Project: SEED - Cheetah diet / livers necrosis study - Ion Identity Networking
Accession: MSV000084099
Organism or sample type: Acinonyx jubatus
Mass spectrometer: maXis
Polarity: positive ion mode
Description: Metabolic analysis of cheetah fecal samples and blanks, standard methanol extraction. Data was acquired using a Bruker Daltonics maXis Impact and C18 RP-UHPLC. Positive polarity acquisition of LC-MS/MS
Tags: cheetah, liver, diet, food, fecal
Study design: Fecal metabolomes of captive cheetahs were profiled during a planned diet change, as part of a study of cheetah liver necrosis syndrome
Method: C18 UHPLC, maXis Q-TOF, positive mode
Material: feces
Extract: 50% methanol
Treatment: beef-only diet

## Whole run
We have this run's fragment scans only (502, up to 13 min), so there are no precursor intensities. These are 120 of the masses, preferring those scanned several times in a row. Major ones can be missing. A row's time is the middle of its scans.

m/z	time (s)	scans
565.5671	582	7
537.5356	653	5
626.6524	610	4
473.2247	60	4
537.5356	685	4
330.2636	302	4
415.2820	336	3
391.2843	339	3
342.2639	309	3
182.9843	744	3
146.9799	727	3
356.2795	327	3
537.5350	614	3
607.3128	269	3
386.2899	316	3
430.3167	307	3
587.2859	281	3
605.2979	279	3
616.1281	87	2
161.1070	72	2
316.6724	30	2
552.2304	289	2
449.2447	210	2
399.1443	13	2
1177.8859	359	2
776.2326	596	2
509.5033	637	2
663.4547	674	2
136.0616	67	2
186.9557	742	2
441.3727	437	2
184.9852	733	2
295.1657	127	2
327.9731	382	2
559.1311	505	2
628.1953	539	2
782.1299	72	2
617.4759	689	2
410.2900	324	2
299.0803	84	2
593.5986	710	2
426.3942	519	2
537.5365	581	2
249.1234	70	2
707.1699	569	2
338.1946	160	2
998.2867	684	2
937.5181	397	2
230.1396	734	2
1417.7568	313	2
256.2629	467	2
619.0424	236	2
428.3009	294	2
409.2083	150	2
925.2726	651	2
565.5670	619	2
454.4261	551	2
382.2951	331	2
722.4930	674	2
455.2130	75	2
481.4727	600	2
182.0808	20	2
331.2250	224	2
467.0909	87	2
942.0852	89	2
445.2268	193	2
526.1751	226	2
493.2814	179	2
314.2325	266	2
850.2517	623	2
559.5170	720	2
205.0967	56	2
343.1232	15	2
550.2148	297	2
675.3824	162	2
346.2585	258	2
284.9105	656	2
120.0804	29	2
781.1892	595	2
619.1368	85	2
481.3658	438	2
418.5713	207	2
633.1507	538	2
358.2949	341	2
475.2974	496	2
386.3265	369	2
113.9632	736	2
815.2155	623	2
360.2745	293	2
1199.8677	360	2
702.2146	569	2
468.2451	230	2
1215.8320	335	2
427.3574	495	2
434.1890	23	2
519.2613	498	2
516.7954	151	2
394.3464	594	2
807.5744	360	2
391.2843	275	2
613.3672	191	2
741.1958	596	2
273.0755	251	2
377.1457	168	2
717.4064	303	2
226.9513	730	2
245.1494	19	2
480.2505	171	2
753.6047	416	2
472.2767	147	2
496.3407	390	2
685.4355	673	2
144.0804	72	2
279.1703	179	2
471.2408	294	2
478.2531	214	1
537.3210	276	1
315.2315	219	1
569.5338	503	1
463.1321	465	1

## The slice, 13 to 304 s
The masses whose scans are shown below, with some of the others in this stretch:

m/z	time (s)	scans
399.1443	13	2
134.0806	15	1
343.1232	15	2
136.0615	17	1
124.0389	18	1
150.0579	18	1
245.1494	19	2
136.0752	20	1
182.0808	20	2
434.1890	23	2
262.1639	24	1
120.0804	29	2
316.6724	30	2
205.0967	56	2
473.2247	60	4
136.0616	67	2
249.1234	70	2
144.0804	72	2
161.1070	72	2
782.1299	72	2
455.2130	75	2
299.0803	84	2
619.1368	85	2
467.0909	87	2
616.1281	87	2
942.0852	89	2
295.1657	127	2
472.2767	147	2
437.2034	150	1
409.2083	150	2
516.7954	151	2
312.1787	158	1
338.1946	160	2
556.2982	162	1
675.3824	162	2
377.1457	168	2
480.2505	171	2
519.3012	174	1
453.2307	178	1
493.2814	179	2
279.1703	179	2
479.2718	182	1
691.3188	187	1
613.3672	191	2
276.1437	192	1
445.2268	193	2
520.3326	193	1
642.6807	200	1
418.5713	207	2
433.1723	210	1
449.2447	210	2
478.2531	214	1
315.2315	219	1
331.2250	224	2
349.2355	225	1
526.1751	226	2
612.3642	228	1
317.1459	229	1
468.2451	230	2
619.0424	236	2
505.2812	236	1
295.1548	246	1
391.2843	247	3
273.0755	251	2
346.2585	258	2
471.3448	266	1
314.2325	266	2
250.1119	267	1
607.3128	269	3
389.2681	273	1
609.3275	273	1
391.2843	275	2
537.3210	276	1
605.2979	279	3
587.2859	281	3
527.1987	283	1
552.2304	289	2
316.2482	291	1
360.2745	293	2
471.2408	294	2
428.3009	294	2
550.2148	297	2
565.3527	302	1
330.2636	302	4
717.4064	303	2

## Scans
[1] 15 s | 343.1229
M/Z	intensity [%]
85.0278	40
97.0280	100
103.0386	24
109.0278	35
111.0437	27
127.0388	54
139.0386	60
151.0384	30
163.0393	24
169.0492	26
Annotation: Ion C12H23O11+, likely [M+H]+ of C12H22O11; structure open.
Fragment ions:
169.0492 C8H9O4+
163.0393 C9H7O3+
151.0384 C8H7O3+
139.0386 C7H7O3+
127.0388 C6H7O3+
111.0437 C6H7O2+
109.0278 C6H5O2+
103.0386 C4H7O3+
97.0280 C5H5O2+
85.0278 C4H5O2+
Ranked candidates for C12H22O11 [M+H]+:
O=C(C(O)C(O)C(O)C(O)CO)C1OC(CO)C(O)C(O)C1O: 0.15
O=CC(OC(C=O)C(O)C(O)C(O)CO)C(O)C(O)C(O)CO: 0.07
OCC1OC(C2(O)C(O)C(O)OC(CO)C2O)C(O)C(O)C1O: 0.04
other: 0.74

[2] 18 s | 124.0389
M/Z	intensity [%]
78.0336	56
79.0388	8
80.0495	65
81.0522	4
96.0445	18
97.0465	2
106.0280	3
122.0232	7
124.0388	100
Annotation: Neutral formula C6H5NO2 ([M+H]+); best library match nicotinic acid, SMILES O=C(O)c1cccnc1. Belongs to Organoheterocyclic compounds / Pyridines and derivatives.
Fragment ions:
124.0388 precursor
106.0280 C6H4NO+
96.0445 C5H6NO+
80.0495 C5H6N+
78.0336 C5H4N+

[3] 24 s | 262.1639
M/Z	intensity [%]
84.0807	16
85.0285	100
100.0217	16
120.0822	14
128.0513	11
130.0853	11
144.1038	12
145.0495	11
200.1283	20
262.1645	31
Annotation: Ion C12H24NO5+, likely [M+H]+ of C12H23NO5; structure open. This scan alone may not settle the call.
Fragment ions:
262.1645 precursor
200.1283 C10H18NO3+
145.0495 C6H9O4+
130.0853 C6H12NO2+
85.0285 C4H5O2+
84.0807 C5H10N+

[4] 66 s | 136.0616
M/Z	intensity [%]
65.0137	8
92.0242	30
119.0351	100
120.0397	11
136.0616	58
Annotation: Composition C5H6N5+; not identified further. Class: Imidazopyrimidines.
Fragment ions:
136.0616 precursor
119.0351 C5H3N4+
92.0242 C4H2N3+
65.0137 C3HN2+

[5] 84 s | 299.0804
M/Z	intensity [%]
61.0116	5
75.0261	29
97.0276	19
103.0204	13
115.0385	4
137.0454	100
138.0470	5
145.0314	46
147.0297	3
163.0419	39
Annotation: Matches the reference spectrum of 5'-Methylthioinosine. Formula C11H14N4O4S, ion [M+H]+, structure CSCC1OC(n2cnc3c(=O)[nH]cnc32)C(O)C1O. Belongs to Nucleosides, nucleotides, and analogues > 5-deoxyribonucleosides.
Fragment ions:
163.0419 C6H11O3S+
145.0314 C6H9O2S+
137.0454 C5H5N4O+
115.0385 C5H7O3+
103.0204 C4H7OS+
97.0276 C5H5O2+
75.0261 C3H7S+

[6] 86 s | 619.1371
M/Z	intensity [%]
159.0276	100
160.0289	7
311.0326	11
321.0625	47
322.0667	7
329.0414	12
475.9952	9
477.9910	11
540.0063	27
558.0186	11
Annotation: Elutes with scan 5, and the two masses fit one molecule, C11H14N4O4S, as [M+H]+ there and [2M+Na]+ here. That would make the ion C22H28N8NaO8S2+.

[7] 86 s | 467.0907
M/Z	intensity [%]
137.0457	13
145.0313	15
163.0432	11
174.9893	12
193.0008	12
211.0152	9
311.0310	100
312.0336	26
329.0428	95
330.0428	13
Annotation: Small ions: 137.0457 C5H5N4O+.

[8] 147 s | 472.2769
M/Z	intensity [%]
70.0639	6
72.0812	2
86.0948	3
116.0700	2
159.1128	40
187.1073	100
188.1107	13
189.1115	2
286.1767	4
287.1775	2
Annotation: Ion formula probably C21H38N5O7+.
Fragment ions:
187.1073 C8H15N2O3+
159.1128 C7H15N2O2+

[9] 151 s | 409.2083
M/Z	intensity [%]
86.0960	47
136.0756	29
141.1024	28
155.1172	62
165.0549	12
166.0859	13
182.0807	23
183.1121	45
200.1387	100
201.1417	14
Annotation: Tentatively Asn-Leu-Tyr, CC(C)CC(NC(=O)C(N)CC(N)=O)C(=O)NC(Cc1ccc(O)cc1)C(=O)O or a related isomer (C19H28N4O6, [M+H]+). Class: Polypeptides.
Fragment ions:
200.1387 C9H18N3O2+
183.1121 C9H15N2O2+
182.0807 C9H12NO3+
166.0859 C9H12NO2+
165.0549 C9H9O3+
155.1172 C8H15N2O+
141.1024 C7H13N2O+
136.0756 C8H10NO+
86.0960 C5H12N+
Ranked candidates for C19H28N4O6 [M+H]+:
Asn-Leu-Tyr, CC(C)CC(NC(=O)C(N)CC(N)=O)C(=O)NC(Cc1ccc(O)cc1)C(=O)O: 0.42
Asn-Ile-Tyr, CCC(C)C(NC(=O)C(N)CC(N)=O)C(=O)NC(Cc1ccc(O)cc1)C(=O)O: 0.10
other: 0.48

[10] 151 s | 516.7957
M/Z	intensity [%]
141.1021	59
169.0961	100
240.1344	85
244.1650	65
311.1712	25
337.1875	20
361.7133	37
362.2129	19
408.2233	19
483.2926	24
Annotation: Small ions: 141.1021 C7H13N2O+.

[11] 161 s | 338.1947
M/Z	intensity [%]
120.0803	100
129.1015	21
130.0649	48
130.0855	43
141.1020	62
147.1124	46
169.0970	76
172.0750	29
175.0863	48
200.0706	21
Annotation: Ion formula probably C16H29NNaO5+. This ion alone may not settle the call.

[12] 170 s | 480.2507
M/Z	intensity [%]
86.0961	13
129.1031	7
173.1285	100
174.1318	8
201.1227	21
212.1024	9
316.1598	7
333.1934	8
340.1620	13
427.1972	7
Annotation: Small ions: 86.0961 C5H12N+.

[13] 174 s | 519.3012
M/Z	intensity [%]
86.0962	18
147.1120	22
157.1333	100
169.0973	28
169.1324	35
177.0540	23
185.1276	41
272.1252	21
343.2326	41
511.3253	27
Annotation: Small ions: 157.1333 C8H17N2O+, 147.1120 C6H15N2O2+, 86.0962 C5H12N+. Commonly read as 86.0962 (leucine or isoleucine immonium), though other structures fit.

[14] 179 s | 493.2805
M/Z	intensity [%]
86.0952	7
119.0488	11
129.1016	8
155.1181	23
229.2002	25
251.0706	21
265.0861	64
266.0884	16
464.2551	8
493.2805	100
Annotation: Ion C28H37N4O4+, likely [M+H]+ of C28H36N4O4; structure open.
Fragment ions:
493.2805 precursor
464.2551 C27H34N3O4+
265.0861 C17H13O3+
251.0706 C16H11O3+
155.1181 C8H15N2O+
129.1016 C6H13N2O+
119.0488 C8H7O+
Ranked candidates for C28H36N4O4 [M+H]+:
O=C1C2c3cc(ccc3OC2c2ccc(O)cc2)C2CC(O)=NCCCN1CCCCNCCCN2: 0.27
O=C1CC2NCCCNCCCCN(CCCN1)C(=O)C=Cc1ccc(O)c(c1)Oc1ccc2cc1: 0.15
O=C1CC2NCCCNCCCCN(CCCN1)C(=O)C1c3c(cccc32)OC1c1ccc(O)cc1: 0.14
other: 0.44

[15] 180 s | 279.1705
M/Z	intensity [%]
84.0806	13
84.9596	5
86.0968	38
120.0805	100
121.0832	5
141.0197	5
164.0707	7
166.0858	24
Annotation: Tentatively H-Phe-Leu-OH, CC(C)CC(NC(=O)C(N)Cc1ccccc1)C(=O)O or a related isomer (C15H22N2O3, [M+H]+). Class: Carboxylic acids and derivatives.
Fragment ions:
166.0858 C9H12NO2+
164.0707 C9H10NO2+
120.0805 C8H10N+
86.0968 C5H12N+
84.0806 C5H10N+

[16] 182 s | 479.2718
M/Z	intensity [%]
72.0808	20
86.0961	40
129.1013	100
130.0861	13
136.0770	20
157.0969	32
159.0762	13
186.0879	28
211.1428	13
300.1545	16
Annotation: Small ions: 159.0762 C6H11N2O3+, 157.0969 C7H13N2O2+, 130.0861 C6H12NO2+, 86.0961 C5H12N+, 72.0808 C4H10N+. Commonly read as 86.0961 (leucine or isoleucine immonium), though other structures fit.

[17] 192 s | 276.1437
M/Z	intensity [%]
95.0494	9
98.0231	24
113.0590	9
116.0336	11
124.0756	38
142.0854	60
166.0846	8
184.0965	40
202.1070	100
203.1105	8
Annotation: Ion C12H22NO6+, likely [M+H]+ of C12H21NO6; structure open.
Fragment ions:
202.1070 C9H16NO4+
184.0965 C9H14NO3+
142.0854 C7H12NO2+
124.0756 C7H10NO+
116.0336 C4H6NO3+
113.0590 C6H9O2+
98.0231 C4H4NO2+
95.0494 C6H7O+
Ranked candidates for C12H21NO6 [M+H]+:
CCC(=O)OCC(C)(C)C(O)C(=O)NCCC(=O)O (in silico): 0.20
CCC(=O)OC(=O)CCNC(=O)C(O)C(C)(C)CO: 0.05
other: 0.75

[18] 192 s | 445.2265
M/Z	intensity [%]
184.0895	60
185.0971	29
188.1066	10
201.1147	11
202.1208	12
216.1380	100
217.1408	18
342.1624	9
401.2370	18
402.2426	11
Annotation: Precursor loses CO2 to 401.2370. Tentative formulas, best first: C23H33N4O3S+ 0.13.

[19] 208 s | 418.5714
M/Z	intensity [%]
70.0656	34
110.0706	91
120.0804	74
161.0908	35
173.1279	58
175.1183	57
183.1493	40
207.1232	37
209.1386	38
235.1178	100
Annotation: Small ions: 173.1279 C8H17N2O2+, 120.0804 C8H10N+, 110.0706 C5H8N3+. Commonly read as 120.0804 (phenylalanine immonium), 110.0706 (histidine immonium), though other structures fit.

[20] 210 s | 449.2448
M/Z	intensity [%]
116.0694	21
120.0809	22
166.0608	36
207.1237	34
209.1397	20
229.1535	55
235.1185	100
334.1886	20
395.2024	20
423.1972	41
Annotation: Reads as magnesium adduct ion (MgC17H37N4O8+).

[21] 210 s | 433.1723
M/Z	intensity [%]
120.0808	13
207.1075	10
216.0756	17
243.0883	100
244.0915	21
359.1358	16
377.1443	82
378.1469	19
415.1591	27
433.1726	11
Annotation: Ion C20H25N4O7+, likely [M+H]+ of C20H24N4O7; structure open. Class: Pteridines and derivatives.
Fragment ions:
433.1726 precursor
415.1591 C20H23N4O6+
377.1443 C17H21N4O6+
359.1358 C19H21NO6+•
243.0883 C14H13NO3+•
216.0756 C11H10N3O2+
207.1075 C6H15N4O4+
120.0808 C8H10N+
Ranked candidates for C20H24N4O7 [M+H]+:
CCC(=O)OC(Cn1c2nc(=O)[nH]c(=O)c-2nc2cc(C)c(C)cc21)C(O)C(O)CO: 0.12
CCC(=O)OCC(O)C(O)C(O)Cn1c2nc(=O)[nH]c(=O)c-2nc2cc(C)c(C)cc21 (in silico): 0.05
CCC(=O)n1c(=O)nc2n(CC(O)C(O)C(O)CO)c3cc(C)c(C)cc3nc-2c1=O (in silico): 0.03
other: 0.80

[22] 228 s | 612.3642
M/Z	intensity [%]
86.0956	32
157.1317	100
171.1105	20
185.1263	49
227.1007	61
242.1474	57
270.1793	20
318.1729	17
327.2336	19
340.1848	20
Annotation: Small ions: 86.0956 C5H12N+. Commonly read as 86.0956 (leucine or isoleucine immonium), though other structures fit.

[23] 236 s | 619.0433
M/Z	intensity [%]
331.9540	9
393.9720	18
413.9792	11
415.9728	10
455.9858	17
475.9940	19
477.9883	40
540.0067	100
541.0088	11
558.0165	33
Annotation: Reads as inorganic or metal-containing ion.

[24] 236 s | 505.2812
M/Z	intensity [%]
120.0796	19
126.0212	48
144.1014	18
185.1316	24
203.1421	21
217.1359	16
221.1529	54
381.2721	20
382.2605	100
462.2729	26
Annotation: Precursor loses HNCO to 462.2729. Small ions: 144.1014 C7H14NO2+.

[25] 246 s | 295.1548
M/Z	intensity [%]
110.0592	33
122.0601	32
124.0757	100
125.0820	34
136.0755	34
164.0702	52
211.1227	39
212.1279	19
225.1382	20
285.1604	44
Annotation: Small ions: 136.0755 C8H10NO+, 124.0757 C7H10NO+, 122.0601 C7H8NO+. Commonly read as 136.0755 (tyrosine immonium), though other structures fit.

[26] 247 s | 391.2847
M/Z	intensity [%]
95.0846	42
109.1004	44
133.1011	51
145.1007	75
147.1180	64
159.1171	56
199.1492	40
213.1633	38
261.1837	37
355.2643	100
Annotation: Composition C24H39O4+; not identified further. Class: Steroids and steroid derivatives.
Fragment ions:
261.1837 C17H25O2+
213.1633 C16H21+
159.1171 C12H15+
145.1007 C11H13+
133.1011 C10H13+
109.1004 C8H13+
95.0846 C7H11+

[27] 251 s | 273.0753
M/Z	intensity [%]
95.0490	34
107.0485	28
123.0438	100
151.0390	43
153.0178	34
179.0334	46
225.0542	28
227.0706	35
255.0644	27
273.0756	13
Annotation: Tentatively BIDD:ER0071, O=C1c2c(O)cc(O)cc2OCC1c1ccc(O)cc1 (C15H12O5, [M+H]+). Class: Isoflavonoids.
Fragment ions:
273.0756 precursor
255.0644 C15H11O4+
227.0706 C14H11O3+
225.0542 C14H9O3+
179.0334 C9H7O4+
153.0178 C7H5O4+
151.0390 C8H7O3+
123.0438 C7H7O2+
107.0485 C7H7O+
95.0490 C6H7O+
Ranked candidates for C15H12O5 [M+H]+:
BIDD:ER0071, O=C1c2c(O)cc(O)cc2OCC1c1ccc(O)cc1: 0.51
6-Hydroxydihydrodaidzein, O=C1c2cc(O)c(O)cc2OCC1c1ccc(O)cc1: 0.18
8-Hydroxydihydrodaidzein, O=C1c2ccc(O)c(O)c2OCC1c1ccc(O)cc1: 0.05
7,8-dihydroxy-3-(4-hydroxyphenyl)-3,4-dihydrochromen-2-one, O=C1Oc2c(ccc(O)c2O)CC1c1ccc(O)cc1: 0.04
other: 0.22

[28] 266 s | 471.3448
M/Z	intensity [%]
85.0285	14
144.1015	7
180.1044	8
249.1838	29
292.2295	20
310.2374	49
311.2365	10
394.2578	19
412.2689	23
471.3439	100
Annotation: Ion formula probably C25H47N2O6+.
Fragment ions:
471.3439 precursor
412.2689 C22H38NO6+
394.2578 C22H36NO5+
311.2365 C22H31O+
310.2374 C18H32NO3+
249.1838 C16H25O2+
144.1015 C7H14NO2+
85.0285 C4H5O2+

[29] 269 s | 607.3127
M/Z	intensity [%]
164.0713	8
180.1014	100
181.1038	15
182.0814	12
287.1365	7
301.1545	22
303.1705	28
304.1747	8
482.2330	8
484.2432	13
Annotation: Ion C33H43N4O7+, likely [M+H]+ of C33H42N4O7; structure open. Class: Tetrapyrroles and derivatives.
Fragment ions:
484.2432 C26H34N3O6+
482.2330 C31H32NO4+
303.1705 C17H23N2O3+
301.1545 C17H21N2O3+
182.0814 C9H12NO3+
180.1014 C10H14NO2+

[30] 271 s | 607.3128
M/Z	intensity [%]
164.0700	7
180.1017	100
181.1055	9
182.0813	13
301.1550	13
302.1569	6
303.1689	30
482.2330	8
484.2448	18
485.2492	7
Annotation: Ion formula probably C33H43N4O7+. Class: Tetrapyrroles and derivatives.
Fragment ions:
482.2330 C31H32NO4+
303.1689 C17H23N2O3+
301.1550 C17H21N2O3+
182.0813 C9H12NO3+
180.1017 C10H14NO2+
164.0700 C9H10NO2+

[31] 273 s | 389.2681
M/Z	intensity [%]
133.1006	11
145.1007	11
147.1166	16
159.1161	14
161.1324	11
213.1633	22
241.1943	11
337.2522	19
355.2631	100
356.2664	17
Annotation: Composition C24H37O4+; not identified further.

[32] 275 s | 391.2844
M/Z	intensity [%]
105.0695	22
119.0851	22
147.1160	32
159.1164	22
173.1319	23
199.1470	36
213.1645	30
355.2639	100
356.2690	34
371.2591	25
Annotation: Ion C24H39O4+, likely [M+H]+ of C24H38O4; structure open.

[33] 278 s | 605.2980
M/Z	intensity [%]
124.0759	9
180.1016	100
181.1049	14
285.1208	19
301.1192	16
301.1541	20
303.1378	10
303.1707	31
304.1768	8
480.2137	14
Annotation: Ion C33H41N4O7+, likely [M+H]+ of C33H40N4O7; structure open. Class: Tetrapyrroles and derivatives.
Fragment ions:
303.1707 C17H23N2O3+
303.1378 C21H19O2+
301.1541 C17H21N2O3+
301.1192 C19H15N3O+•
285.1208 C13H19NO6+•
180.1016 C10H14NO2+
124.0759 C7H10NO+

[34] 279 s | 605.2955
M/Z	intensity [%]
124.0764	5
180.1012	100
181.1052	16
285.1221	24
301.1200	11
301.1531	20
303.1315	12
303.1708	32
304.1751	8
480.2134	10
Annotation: Ion C33H41N4O7+, likely [M+H]+ of C33H40N4O7; structure open. Class: Tetrapyrroles and derivatives.
Fragment ions:
303.1315 C13H21NO7+•
301.1531 C17H21N2O3+
301.1200 C19H15N3O+•
285.1221 C16H17N2O3+
180.1012 C10H14NO2+

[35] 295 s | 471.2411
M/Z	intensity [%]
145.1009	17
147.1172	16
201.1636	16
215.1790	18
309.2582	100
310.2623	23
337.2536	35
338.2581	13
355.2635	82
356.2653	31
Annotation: Ion C24H39O7S+, likely [M+H]+ of C24H38O7S; structure open.

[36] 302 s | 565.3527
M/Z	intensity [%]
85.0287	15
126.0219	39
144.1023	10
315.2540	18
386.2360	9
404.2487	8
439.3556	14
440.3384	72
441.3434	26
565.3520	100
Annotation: Ion C27H53N2O8S+, likely [M+H]+ of C27H52N2O8S; structure open.

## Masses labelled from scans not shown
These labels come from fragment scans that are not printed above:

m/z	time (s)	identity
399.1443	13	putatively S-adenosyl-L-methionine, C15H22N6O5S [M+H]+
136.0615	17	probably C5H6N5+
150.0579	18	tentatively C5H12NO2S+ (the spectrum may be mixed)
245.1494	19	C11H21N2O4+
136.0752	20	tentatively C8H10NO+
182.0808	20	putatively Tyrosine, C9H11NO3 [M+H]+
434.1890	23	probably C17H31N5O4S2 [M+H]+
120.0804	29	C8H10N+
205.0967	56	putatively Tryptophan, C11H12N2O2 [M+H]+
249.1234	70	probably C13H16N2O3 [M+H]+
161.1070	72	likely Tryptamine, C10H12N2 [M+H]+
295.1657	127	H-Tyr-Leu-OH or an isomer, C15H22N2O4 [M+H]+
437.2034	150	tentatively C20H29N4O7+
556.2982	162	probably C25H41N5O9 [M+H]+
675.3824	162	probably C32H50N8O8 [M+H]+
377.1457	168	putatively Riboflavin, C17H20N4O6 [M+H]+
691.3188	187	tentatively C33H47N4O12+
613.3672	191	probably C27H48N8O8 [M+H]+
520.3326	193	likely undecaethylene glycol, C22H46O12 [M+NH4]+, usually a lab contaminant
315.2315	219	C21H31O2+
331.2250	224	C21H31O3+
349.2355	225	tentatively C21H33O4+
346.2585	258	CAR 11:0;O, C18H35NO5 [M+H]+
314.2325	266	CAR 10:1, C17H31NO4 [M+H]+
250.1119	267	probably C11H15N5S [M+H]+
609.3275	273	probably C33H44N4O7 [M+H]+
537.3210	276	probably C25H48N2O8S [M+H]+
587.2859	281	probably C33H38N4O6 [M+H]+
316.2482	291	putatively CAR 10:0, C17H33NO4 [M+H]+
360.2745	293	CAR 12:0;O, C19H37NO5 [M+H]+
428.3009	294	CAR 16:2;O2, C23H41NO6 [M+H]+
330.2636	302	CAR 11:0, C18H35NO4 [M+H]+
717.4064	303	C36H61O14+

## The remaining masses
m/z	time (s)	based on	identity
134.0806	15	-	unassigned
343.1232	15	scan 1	probably C12H22O11 [M+H]+
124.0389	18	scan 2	putatively nicotinic acid, C6H5NO2 [M+H]+
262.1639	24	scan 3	probably C12H23NO5 [M+H]+
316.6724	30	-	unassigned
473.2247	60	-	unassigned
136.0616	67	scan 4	C5H6N5+
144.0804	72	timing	probably [M+H-NH3]+ of the molecule that gives 161.1070 (likely Tryptamine)
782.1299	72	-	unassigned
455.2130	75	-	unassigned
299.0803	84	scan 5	putatively 5'-Methylthioinosine, C11H14N4O4S [M+H]+
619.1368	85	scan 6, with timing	probably [2M+Na]+ of the molecule that gives 299.0803 (putatively 5'-Methylthioinosine)
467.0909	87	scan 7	unassigned
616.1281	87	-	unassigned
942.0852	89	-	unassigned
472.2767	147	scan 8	tentatively C21H38N5O7+
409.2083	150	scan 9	tentatively Asn-Leu-Tyr or an isomer, C19H28N4O6 [M+H]+
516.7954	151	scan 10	unassigned
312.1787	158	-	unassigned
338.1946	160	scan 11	tentatively C16H29NNaO5+
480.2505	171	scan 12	unassigned
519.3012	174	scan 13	unassigned
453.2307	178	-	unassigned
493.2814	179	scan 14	probably C28H36N4O4 [M+H]+
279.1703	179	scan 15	tentatively H-Phe-Leu-OH or an isomer, C15H22N2O3 [M+H]+
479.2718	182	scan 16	unassigned
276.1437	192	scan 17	probably C12H21NO6 [M+H]+
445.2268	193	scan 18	unassigned
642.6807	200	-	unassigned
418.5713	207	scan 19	unassigned
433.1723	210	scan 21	probably C20H24N4O7 [M+H]+
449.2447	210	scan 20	probably a magnesium adduct ion
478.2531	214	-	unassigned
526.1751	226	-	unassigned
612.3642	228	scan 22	unassigned
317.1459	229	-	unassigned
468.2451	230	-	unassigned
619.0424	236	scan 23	probably an inorganic or metal-containing ion
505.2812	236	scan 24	unassigned
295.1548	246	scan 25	unassigned
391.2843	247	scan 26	C24H39O4+
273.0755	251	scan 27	tentatively BIDD:ER0071, C15H12O5 [M+H]+
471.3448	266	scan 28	tentatively C25H47N2O6+
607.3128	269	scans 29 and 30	probably C33H42N4O7 [M+H]+
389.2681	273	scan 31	probably C24H37O4+
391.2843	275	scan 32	probably C24H38O4 [M+H]+
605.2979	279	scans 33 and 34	probably C33H40N4O7 [M+H]+
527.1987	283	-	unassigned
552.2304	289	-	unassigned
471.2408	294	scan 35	probably C24H38O7S [M+H]+
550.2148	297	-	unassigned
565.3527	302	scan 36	probably C27H52N2O8S [M+H]+

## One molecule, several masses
- At 72 s, 2 masses probably come from one molecule, likely Tryptamine (C10H12N2): 161.1070 [M+H]+ and 144.0804 [M+H-NH3]+.
- At 84 s, 2 masses probably come from one molecule, putatively 5'-Methylthioinosine (C11H14N4O4S): 299.0803 [M+H]+ and 619.1368 [2M+Na]+.